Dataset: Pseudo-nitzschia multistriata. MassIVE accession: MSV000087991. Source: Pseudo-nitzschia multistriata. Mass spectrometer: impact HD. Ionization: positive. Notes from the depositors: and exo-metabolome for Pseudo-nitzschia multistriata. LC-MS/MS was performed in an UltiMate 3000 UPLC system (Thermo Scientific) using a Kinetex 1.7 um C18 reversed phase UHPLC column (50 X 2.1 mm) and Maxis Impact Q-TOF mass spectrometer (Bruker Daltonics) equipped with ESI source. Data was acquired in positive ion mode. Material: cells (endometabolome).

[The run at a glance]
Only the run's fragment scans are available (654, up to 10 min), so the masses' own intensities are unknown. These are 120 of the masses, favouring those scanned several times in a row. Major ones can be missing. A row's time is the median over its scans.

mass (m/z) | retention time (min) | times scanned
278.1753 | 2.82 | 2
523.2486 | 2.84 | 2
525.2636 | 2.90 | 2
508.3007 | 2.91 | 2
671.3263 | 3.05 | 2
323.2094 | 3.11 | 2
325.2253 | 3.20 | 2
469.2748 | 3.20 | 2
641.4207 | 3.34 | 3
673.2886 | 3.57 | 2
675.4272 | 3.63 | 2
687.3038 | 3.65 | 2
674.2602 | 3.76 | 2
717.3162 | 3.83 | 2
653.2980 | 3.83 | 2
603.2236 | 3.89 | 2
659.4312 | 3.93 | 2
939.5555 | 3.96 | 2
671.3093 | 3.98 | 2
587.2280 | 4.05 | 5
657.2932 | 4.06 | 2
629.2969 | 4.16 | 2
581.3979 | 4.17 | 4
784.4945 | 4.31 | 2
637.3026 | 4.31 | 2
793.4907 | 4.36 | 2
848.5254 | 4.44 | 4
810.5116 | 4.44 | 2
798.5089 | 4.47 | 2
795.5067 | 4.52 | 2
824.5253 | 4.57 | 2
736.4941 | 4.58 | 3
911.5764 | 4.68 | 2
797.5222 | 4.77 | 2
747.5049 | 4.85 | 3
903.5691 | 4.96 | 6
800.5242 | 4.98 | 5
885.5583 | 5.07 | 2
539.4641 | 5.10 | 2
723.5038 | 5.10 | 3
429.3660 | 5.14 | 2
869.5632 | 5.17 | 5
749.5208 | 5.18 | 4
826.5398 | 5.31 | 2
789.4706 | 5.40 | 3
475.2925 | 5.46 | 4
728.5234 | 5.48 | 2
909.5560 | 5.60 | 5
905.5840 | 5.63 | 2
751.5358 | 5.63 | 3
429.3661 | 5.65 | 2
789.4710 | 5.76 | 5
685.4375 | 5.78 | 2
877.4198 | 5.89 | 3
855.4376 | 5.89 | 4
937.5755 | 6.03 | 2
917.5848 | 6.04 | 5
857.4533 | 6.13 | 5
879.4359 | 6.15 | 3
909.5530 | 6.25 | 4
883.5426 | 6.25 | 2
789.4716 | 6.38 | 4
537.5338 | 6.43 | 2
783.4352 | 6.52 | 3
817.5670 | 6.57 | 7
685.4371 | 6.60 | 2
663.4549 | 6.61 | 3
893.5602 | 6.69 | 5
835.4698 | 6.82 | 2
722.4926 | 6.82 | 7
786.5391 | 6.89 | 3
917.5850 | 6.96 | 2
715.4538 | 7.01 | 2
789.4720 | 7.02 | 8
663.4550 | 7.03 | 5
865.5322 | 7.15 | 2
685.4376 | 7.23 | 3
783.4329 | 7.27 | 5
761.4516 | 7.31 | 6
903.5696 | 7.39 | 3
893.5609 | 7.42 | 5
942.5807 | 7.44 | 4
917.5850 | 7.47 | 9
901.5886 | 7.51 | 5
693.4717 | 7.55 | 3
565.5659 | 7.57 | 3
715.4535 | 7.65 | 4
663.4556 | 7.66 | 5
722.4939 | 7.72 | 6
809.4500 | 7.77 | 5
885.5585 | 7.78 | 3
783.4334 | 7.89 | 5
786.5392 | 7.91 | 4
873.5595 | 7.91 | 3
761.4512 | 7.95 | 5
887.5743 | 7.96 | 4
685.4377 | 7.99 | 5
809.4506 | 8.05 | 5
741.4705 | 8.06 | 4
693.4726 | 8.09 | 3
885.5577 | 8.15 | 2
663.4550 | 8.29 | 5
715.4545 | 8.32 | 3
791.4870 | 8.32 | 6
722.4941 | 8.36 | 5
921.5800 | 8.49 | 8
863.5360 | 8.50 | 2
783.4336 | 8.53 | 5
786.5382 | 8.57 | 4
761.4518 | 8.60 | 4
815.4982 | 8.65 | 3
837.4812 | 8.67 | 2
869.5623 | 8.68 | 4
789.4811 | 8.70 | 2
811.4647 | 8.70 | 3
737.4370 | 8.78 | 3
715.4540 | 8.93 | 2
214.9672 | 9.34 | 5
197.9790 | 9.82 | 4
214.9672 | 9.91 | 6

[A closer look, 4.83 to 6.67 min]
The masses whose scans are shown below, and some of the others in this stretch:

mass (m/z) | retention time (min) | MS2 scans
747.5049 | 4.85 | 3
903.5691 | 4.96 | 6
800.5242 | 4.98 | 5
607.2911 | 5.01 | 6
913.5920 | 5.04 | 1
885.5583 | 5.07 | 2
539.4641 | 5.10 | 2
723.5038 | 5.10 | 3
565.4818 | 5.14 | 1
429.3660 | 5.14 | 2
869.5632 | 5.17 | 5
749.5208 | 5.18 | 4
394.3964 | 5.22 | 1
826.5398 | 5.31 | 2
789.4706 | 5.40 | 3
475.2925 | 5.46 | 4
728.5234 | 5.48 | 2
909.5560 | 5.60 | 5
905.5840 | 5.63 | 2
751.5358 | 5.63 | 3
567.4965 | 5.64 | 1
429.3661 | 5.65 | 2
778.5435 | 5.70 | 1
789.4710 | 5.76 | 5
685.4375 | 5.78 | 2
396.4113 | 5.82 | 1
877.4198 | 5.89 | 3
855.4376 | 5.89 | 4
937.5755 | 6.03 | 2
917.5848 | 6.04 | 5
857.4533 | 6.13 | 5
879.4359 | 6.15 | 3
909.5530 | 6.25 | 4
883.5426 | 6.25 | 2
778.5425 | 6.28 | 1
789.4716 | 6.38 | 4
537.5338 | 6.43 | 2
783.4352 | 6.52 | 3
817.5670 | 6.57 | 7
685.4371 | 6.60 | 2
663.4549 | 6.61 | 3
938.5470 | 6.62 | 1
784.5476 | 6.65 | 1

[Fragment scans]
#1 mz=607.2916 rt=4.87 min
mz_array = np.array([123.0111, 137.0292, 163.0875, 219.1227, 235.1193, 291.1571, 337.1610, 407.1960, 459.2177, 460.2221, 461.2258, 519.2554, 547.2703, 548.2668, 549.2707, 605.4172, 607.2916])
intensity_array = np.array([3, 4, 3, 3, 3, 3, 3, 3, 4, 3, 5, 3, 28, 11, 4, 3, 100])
Mass differences fit C2H4O2 to 547.2703. Tentative composition C36H39N4O5+. This scan alone may not settle the call.

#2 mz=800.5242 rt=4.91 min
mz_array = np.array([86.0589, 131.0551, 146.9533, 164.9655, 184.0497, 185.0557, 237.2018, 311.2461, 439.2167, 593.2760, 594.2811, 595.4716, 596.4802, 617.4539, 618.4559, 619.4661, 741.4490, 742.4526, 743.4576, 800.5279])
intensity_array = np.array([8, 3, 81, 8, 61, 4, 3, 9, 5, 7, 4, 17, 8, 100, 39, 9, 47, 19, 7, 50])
Mass differences fit C3H9N to 741.4490. Tentative composition C44H76NNaO8P+. Class: Glycerophospholipids.

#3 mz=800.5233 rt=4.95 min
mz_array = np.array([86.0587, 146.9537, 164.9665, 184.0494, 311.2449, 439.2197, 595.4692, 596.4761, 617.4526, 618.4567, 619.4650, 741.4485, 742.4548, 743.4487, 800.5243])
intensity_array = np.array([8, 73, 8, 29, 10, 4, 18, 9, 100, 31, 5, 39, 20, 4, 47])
Mass differences fit C3H9N to 741.4485. Tentative composition C44H76NNaO8P+. Class: Glycerophospholipids.

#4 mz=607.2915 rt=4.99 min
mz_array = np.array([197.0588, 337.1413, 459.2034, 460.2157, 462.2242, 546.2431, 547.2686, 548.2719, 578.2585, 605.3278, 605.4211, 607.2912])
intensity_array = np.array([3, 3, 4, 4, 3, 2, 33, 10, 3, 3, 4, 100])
Mass differences fit C2H4O2 to 547.2686. Tentative composition C36H39N4O5+. This scan alone may not settle the call.

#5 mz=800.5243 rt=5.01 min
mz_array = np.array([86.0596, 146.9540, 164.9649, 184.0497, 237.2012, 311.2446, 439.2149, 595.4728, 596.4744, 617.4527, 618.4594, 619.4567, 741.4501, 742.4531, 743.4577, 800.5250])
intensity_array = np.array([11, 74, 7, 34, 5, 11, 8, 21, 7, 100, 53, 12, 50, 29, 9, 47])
Mass differences fit C3H9N to 741.4501. Tentative composition C44H76NNaO8P+. Class: Glycerophospholipids.

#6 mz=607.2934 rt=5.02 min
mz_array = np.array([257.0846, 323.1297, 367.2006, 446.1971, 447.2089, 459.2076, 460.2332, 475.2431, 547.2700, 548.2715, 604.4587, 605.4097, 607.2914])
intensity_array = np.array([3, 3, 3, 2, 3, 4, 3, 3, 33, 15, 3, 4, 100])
Mass differences fit C2H4O2 to 547.2700. Tentative composition C36H39N4O5+. This scan alone may not settle the call.

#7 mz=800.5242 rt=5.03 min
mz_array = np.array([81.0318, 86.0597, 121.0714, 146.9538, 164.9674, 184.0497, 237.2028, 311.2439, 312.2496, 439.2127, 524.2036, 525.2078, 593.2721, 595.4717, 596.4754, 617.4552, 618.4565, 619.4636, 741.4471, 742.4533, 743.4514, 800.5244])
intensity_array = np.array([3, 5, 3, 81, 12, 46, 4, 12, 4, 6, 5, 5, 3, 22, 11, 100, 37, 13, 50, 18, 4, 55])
Tentative composition C44H76NNaO8P+. Class: Glycerophospholipids.

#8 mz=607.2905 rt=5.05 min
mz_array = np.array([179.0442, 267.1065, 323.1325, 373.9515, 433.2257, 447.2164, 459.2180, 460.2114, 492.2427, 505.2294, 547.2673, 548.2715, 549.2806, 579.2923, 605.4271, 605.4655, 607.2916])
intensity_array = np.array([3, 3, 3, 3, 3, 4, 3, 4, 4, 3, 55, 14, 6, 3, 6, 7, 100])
Mass differences fit C2H4O2 to 547.2673. Tentative composition C36H39N4O5+. This scan alone may not settle the call.

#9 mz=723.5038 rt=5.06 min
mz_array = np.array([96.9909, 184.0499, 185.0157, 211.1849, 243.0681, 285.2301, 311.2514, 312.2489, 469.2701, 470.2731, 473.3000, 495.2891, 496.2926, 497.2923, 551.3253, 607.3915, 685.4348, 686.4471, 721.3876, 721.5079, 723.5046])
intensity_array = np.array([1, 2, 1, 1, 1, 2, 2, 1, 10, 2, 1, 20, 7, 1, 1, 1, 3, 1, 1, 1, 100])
Tentative composition C39H72NaO10+. This scan alone may not settle the call.

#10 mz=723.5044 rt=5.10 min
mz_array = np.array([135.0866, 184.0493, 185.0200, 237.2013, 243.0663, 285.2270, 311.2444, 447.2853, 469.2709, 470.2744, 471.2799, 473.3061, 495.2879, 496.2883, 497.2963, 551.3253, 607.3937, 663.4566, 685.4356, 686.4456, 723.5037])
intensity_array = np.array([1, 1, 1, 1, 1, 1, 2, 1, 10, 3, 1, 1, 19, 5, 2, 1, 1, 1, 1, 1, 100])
Tentative composition C39H72NaO10+. This scan alone may not settle the call.

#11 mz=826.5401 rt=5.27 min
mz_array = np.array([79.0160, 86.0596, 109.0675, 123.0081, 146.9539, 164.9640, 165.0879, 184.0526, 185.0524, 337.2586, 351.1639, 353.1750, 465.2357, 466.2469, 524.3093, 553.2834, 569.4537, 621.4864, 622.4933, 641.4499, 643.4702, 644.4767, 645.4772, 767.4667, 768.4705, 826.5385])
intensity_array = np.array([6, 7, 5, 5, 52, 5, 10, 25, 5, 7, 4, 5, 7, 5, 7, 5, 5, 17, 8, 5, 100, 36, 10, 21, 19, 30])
Mass differences fit C3H9N to 767.4667. Small ions: 86.0596 C4H8NO+.

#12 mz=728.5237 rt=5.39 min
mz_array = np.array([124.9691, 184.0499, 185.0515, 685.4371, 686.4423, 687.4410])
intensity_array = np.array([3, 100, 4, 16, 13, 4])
Ranked ion formulas (unconfirmed): C40H75NO8P+, score 0.40.

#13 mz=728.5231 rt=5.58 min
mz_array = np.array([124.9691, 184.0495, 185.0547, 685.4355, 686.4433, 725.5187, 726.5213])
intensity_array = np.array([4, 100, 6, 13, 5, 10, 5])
Tentative composition C40H75NO8P+. Another ion of the same compound would help confirm this.

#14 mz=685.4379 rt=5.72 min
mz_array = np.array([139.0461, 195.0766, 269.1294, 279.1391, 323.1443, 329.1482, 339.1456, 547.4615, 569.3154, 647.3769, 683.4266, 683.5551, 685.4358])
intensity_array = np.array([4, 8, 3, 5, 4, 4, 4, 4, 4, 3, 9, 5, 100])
Tentative composition C42H63NaO4P+. Another ion of the same compound would help confirm this.

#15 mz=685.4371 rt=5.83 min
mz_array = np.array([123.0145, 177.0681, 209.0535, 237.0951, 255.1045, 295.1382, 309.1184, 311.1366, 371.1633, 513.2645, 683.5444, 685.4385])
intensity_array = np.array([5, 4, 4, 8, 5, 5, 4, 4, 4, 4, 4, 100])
Ion formula C42H63NaO4P+; adduct and structure open. Another ion of the same compound would help confirm this.

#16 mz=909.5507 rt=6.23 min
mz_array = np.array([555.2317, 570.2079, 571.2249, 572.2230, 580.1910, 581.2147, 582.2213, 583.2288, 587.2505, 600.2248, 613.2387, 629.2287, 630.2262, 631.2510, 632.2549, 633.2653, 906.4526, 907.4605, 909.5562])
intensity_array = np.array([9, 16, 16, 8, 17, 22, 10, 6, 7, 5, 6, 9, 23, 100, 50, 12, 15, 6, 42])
Ion formula C55H74N4NaO6+; adduct and structure open. Another ion of the same compound would help confirm this.

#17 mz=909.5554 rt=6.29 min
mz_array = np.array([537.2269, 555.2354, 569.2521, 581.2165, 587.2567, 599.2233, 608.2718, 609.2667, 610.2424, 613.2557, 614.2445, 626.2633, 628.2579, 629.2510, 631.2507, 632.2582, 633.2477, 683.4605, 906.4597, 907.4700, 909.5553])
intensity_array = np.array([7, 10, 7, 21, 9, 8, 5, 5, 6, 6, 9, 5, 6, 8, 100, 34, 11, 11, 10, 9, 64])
Tentative composition C55H74N4NaO6+. Another ion of the same compound would help confirm this.

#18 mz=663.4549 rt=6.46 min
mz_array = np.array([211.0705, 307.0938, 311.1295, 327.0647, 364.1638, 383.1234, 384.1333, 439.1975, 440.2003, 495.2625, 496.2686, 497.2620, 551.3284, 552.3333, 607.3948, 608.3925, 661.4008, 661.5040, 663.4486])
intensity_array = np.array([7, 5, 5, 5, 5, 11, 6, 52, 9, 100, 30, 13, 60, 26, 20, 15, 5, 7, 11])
Ion formula C42H64O4P+; adduct and structure open. This scan alone may not settle the call.

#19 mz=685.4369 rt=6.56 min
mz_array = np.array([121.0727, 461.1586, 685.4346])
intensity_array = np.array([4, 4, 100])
Ion formula C42H63NaO4P+; adduct and structure open. Another ion of the same compound would help confirm this.

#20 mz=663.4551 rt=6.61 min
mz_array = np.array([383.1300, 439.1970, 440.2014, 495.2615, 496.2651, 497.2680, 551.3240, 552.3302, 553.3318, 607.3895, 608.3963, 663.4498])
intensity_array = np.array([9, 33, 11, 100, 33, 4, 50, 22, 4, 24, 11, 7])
Ion formula C42H64O4P+; adduct and structure open. This scan alone may not settle the call.

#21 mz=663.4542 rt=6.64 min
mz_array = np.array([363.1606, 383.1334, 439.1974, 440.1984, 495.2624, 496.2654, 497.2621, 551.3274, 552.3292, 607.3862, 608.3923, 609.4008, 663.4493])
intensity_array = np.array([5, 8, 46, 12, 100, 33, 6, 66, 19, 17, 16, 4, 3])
Ion formula C42H64O4P+; adduct and structure open. This scan alone may not settle the call.

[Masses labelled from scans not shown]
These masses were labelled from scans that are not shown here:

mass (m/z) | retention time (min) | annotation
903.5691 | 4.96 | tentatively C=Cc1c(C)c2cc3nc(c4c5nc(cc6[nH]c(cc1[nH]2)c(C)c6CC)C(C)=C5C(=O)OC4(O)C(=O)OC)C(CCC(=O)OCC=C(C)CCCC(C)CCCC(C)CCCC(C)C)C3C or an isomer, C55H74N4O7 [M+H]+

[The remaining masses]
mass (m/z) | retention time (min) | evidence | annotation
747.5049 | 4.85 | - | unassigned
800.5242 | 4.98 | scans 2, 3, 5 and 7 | tentatively C44H76NNaO8P+
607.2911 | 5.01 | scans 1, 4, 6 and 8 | tentatively C36H39N4O5+
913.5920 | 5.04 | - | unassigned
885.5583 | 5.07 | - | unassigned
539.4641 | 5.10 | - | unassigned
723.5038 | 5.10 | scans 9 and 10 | tentatively C39H72NaO10+
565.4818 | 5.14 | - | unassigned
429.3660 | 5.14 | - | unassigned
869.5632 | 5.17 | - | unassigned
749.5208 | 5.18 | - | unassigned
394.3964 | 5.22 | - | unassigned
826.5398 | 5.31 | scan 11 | unassigned
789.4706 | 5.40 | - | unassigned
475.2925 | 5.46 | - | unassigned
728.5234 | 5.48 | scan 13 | tentatively C40H75NO8P+
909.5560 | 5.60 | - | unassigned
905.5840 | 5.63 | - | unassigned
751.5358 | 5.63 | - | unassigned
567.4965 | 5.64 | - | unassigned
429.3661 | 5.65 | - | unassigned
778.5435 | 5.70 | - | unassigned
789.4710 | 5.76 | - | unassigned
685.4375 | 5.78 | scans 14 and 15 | tentatively C42H63NaO4P+
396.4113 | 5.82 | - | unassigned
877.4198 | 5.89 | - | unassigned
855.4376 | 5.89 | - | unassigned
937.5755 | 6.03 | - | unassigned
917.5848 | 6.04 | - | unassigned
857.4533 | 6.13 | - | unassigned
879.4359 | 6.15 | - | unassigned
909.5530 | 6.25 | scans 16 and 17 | probably C55H74N4NaO6+
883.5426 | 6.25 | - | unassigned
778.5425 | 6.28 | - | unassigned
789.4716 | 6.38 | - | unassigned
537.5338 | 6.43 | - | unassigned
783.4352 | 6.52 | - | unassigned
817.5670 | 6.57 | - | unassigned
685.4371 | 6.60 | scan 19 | probably C42H63NaO4P+
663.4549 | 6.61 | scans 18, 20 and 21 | probably C42H64O4P+
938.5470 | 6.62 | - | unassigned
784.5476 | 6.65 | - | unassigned